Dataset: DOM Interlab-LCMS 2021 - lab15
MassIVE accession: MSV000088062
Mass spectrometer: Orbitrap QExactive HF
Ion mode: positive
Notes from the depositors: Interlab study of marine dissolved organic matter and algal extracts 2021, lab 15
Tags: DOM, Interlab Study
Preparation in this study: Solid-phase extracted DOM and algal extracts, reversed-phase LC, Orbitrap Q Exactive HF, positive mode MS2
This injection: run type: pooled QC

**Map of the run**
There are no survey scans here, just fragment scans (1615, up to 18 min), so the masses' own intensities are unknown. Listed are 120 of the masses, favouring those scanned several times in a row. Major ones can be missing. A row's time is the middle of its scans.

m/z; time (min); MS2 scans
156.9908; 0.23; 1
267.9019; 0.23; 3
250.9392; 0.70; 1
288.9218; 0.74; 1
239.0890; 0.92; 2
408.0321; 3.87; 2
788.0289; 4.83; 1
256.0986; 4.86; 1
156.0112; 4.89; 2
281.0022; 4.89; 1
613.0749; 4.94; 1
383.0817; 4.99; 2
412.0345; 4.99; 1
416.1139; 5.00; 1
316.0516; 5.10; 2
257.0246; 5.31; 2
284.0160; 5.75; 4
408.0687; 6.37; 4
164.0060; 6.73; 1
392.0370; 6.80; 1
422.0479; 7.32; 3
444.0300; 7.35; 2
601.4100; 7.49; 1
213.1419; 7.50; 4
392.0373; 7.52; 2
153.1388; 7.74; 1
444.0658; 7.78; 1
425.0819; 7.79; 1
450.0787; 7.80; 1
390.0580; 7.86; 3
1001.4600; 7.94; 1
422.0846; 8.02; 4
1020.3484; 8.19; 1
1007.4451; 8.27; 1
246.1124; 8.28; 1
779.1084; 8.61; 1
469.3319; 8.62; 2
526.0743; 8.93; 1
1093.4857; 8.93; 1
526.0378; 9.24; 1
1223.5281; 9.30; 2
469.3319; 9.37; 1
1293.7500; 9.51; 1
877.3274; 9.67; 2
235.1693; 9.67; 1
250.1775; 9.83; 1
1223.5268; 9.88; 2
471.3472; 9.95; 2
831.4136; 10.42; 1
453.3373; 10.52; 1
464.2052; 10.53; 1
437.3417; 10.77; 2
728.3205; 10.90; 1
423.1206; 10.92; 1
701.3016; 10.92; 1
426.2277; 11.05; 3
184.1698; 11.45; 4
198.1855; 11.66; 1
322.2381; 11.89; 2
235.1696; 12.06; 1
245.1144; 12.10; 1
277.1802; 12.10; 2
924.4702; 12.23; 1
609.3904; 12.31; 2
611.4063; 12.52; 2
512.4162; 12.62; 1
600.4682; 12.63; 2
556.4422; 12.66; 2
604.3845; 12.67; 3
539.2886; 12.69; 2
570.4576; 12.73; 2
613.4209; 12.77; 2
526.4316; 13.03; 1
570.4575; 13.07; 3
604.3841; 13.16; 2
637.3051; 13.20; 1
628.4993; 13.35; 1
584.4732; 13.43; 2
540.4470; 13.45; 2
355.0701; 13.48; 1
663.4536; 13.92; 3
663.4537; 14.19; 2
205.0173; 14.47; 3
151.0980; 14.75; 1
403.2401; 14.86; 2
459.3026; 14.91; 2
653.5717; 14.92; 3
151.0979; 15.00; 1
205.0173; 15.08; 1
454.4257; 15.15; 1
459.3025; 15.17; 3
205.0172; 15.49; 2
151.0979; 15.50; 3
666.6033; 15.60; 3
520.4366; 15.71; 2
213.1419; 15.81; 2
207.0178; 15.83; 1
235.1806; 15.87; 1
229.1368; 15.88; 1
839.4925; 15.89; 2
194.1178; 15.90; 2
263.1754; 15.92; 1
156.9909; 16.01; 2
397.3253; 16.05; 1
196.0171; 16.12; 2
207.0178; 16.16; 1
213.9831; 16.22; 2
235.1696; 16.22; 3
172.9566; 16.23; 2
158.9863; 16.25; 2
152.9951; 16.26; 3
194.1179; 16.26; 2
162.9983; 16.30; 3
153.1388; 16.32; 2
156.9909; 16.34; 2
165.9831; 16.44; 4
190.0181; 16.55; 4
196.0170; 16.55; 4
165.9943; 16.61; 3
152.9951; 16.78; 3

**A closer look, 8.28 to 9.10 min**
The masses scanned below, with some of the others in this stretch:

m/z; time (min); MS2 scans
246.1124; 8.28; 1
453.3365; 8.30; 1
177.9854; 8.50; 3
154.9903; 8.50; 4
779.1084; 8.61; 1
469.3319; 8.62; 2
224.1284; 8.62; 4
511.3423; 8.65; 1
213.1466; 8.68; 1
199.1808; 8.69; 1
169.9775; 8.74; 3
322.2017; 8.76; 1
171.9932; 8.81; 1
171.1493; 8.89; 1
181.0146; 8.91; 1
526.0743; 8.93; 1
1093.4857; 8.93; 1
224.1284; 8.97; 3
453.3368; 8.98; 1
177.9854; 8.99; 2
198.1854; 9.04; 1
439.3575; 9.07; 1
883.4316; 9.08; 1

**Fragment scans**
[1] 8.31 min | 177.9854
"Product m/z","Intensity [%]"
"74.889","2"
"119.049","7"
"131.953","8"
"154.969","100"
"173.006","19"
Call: Likely inorganic or metal-containing ion. Confidence 0.80.

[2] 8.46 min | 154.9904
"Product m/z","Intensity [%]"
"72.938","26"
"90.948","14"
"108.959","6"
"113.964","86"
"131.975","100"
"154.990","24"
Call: Likely inorganic or metal-containing ion. Confidence 0.80.

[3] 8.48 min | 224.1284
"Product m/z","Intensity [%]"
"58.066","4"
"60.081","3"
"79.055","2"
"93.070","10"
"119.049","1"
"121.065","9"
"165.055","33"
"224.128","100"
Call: Composition C12H18NO3+; not identified further. Confidence 1.00.
Fragment ions: 58.066 = C3H8N+ (C9H10O3 lost) | 60.081 = C3H10N+ (C9H8O3 lost) | 79.055 = C6H7+ (C6H11NO3 lost) | 93.070 = C7H9+ (C5H9NO3 lost) | 121.065 = C8H9O+ (C4H9NO2 lost) | 165.055 = C9H9O3+ (C3H9N lost) | 224.128 = C12H18NO3+ precursor

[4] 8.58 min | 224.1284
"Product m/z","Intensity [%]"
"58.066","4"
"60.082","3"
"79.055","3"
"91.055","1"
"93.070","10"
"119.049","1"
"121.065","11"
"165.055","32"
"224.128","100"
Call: Composition C12H18NO3+; not identified further. Confidence 1.00.
Chance of each structure for C12H18NO3 [M]+: 10% tyrosine betaine, C[N+](C)(C)C(Cc1ccc(O)cc1)C(=O)O | 5% C[N+](C)(C)CC(OC(=O)O)c1ccccc1 (in silico) | 85% none of these
Fragment ions: 58.066 = C3H8N+ (C9H10O3 lost) | 60.082 = C3H10N+ (C9H8O3 lost) | 79.055 = C6H7+ (C6H11NO3 lost) | 93.070 = C7H9+ (C5H9NO3 lost) | 121.065 = C8H9O+ (C4H9NO2 lost) | 165.055 = C9H9O3+ (C3H9N lost) | 224.128 = C12H18NO3+ precursor

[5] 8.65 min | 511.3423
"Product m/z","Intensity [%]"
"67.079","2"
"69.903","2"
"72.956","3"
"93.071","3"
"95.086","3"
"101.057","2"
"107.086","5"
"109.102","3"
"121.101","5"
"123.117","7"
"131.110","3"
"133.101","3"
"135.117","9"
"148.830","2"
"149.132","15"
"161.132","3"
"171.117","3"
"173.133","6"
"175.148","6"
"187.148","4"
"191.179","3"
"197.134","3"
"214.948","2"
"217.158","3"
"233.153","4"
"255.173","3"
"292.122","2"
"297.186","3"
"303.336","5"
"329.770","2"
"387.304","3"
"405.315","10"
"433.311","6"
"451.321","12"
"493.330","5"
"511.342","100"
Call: Best ion formula, uncertain: C32H47O5+. Confidence 0.85.
Fragment ions: 93.071 = C7H9+ | 95.086 = C7H11+ | 107.086 = C8H11+ | 109.102 = C8H13+ | 121.101 = C9H13+ | 123.117 = C9H15+ | 133.101 = C10H13+ | 135.117 = C10H15+ | 149.132 = C11H17+ | 171.117 = C13H15+ | 173.133 = C13H17+ | 175.148 = C13H19+ | 187.148 = C14H19+ | 191.179 = C14H23+ | 197.134 = C15H17+ | 297.186 = C20H25O2+ | 433.311 = C30H41O2+ (C2H6O3 lost) | 451.321 = C30H43O3+ (C2H4O2 lost) | 511.342 = C32H47O5+ precursor

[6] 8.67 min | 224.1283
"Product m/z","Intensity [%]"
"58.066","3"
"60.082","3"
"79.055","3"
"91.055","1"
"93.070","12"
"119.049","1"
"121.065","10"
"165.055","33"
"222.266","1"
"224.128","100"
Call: Composition C12H18NO3+; not identified further. Confidence 1.00.
Chance of each structure for C12H18NO3 [M]+: 10% tyrosine betaine, C[N+](C)(C)C(Cc1ccc(O)cc1)C(=O)O | 5% C[N+](C)(C)CC(OC(=O)O)c1ccccc1 (in silico) | 85% none of these
Fragment ions: 58.066 = C3H8N+ (C9H10O3 lost) | 60.082 = C3H10N+ (C9H8O3 lost) | 79.055 = C6H7+ (C6H11NO3 lost) | 93.070 = C7H9+ (C5H9NO3 lost) | 121.065 = C8H9O+ (C4H9NO2 lost) | 165.055 = C9H9O3+ (C3H9N lost) | 224.128 = C12H18NO3+ precursor

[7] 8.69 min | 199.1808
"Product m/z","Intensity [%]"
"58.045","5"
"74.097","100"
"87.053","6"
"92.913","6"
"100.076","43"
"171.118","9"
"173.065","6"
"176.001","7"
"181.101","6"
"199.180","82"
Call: C11H23N2O+; most likely C11H22N2O as [M+H]+. No structure assigned. Confidence 0.84.
Chance of each structure for C11H22N2O [M+H]+: 43% 3-cyclohexyl-1,1-diethylurea, CCN(CC)C(=O)NC1CCCCC1 | 57% none of these
Fragment ions: 74.097 = C4H12N+ (C7H11NO lost) | 100.076 = C5H10NO+ (C6H13N lost) | 199.180 = C11H23N2O+ precursor

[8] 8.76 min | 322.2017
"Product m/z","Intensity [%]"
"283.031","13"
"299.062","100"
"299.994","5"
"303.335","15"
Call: Best ion formula, uncertain: C18H28NO4+. Some main peaks are unassigned, so the spectrum may be mixed.

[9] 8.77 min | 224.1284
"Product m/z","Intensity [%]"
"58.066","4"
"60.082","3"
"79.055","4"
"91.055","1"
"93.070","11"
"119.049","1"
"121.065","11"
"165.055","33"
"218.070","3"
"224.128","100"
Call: Composition C12H18NO3+; not identified further. Confidence 1.00.
Chance of each structure for C12H18NO3 [M]+: 10% tyrosine betaine, C[N+](C)(C)C(Cc1ccc(O)cc1)C(=O)O | 5% C[N+](C)(C)CC(OC(=O)O)c1ccccc1 (in silico) | 85% none of these
Fragment ions: 58.066 = C3H8N+ (C9H10O3 lost) | 60.082 = C3H10N+ (C9H8O3 lost) | 79.055 = C6H7+ (C6H11NO3 lost) | 93.070 = C7H9+ (C5H9NO3 lost) | 119.049 = C8H7O+ (C4H11NO2 lost) | 121.065 = C8H9O+ (C4H9NO2 lost) | 165.055 = C9H9O3+ (C3H9N lost) | 224.128 = C12H18NO3+ precursor

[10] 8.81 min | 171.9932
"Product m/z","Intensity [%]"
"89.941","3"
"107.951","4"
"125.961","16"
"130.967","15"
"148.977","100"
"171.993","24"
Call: Likely inorganic or metal-containing ion. Confidence 0.80.

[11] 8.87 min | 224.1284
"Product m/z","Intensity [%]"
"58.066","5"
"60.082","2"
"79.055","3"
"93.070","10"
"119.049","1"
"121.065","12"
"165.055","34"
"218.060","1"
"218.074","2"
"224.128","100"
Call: Composition C12H18NO3+; not identified further. Confidence 1.00.
Fragment ions: 58.066 = C3H8N+ (C9H10O3 lost) | 60.082 = C3H10N+ (C9H8O3 lost) | 79.055 = C6H7+ (C6H11NO3 lost) | 93.070 = C7H9+ (C5H9NO3 lost) | 121.065 = C8H9O+ (C4H9NO2 lost) | 165.055 = C9H9O3+ (C3H9N lost) | 224.128 = C12H18NO3+ precursor

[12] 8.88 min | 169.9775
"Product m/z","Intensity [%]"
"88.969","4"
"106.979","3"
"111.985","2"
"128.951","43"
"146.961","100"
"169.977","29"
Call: Likely inorganic or metal-containing ion. Confidence 0.80.

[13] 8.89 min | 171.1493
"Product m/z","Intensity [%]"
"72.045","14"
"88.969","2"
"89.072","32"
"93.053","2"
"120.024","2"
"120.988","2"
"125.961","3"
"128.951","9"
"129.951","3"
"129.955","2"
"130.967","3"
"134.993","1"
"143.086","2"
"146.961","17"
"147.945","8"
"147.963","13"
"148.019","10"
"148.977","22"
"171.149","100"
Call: [M+H]+ of C9H18N2O; best candidate, uncertain: 3-Cyclohexyl-1,1-dimethylurea, CN(C)C(=O)NC1CCCCC1.

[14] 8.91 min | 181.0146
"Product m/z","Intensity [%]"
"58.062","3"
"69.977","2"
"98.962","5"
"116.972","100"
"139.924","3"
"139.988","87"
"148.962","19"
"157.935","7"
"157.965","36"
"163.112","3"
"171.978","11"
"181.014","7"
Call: Likely inorganic or metal-containing ion. Confidence 0.80.

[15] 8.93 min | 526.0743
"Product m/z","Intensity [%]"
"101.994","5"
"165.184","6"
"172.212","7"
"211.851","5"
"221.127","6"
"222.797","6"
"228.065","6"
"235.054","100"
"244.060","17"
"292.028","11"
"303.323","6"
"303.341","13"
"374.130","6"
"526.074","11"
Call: No confident formula. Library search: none.

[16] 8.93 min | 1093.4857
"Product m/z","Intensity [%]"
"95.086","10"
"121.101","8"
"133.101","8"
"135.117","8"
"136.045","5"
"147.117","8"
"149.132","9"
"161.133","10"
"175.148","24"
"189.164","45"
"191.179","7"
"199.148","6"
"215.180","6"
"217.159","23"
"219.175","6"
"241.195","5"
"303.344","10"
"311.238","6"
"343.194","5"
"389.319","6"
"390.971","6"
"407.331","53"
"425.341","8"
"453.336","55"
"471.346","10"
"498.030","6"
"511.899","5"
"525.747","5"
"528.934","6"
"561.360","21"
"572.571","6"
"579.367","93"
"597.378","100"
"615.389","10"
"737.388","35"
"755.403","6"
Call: By mass alone: 161.133 C12H17+, 147.117 C11H15+, 135.117 C10H15+, 133.101 C10H13+, 121.101 C9H13+, 95.086 C7H11+. No confident formula. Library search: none.

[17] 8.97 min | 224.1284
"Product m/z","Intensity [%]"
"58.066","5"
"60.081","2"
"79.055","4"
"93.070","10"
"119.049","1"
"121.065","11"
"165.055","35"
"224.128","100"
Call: Composition C12H18NO3+; not identified further. Confidence 1.00.
Fragment ions: 58.066 = C3H8N+ (C9H10O3 lost) | 60.081 = C3H10N+ (C9H8O3 lost) | 79.055 = C6H7+ (C6H11NO3 lost) | 93.070 = C7H9+ (C5H9NO3 lost) | 121.065 = C8H9O+ (C4H9NO2 lost) | 165.055 = C9H9O3+ (C3H9N lost) | 224.128 = C12H18NO3+ precursor

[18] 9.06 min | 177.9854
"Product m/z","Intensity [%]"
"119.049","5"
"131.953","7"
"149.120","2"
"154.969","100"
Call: Likely inorganic or metal-containing ion. Confidence 0.80.

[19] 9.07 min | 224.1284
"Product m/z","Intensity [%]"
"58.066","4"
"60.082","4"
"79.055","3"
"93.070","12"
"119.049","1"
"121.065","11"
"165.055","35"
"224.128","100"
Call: Composition C12H18NO3+; not identified further. Confidence 1.00.
Fragment ions: 58.066 = C3H8N+ (C9H10O3 lost) | 60.082 = C3H10N+ (C9H8O3 lost) | 79.055 = C6H7+ (C6H11NO3 lost) | 93.070 = C7H9+ (C5H9NO3 lost) | 121.065 = C8H9O+ (C4H9NO2 lost) | 165.055 = C9H9O3+ (C3H9N lost) | 224.128 = C12H18NO3+ precursor

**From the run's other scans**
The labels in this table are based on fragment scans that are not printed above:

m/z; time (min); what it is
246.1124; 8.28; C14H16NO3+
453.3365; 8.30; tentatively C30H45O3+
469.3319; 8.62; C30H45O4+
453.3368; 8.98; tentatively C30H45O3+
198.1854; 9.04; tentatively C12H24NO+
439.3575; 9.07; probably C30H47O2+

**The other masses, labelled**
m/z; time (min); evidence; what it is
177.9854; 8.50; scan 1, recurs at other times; probably an inorganic or metal-containing ion (perhaps background, or a peak's tail)
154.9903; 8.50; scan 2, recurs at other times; probably an inorganic or metal-containing ion (perhaps background, or a peak's tail)
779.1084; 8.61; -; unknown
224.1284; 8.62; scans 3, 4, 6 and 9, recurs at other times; C12H18NO3+ (perhaps background, or a peak's tail)
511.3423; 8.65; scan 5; tentatively C32H47O5+
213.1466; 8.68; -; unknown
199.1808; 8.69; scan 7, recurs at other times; probably C11H22N2O [M+H]+ (perhaps background, or a peak's tail)
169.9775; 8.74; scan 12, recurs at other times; probably an inorganic or metal-containing ion (perhaps background, or a peak's tail)
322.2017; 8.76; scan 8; tentatively C18H28NO4+ (the spectrum may be mixed)
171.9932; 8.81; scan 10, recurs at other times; probably an inorganic or metal-containing ion (perhaps background, or a peak's tail)
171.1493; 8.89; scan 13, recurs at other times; tentatively 3-Cyclohexyl-1,1-dimethylurea, C9H18N2O [M+H]+ (perhaps background, or a peak's tail)
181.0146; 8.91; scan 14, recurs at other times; probably an inorganic or metal-containing ion (perhaps background, or a peak's tail)
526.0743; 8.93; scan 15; unknown
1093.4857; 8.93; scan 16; unknown
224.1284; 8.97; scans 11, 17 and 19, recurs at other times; C12H18NO3+ (perhaps background, or a peak's tail)
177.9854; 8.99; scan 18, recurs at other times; probably an inorganic or metal-containing ion (perhaps background, or a peak's tail)
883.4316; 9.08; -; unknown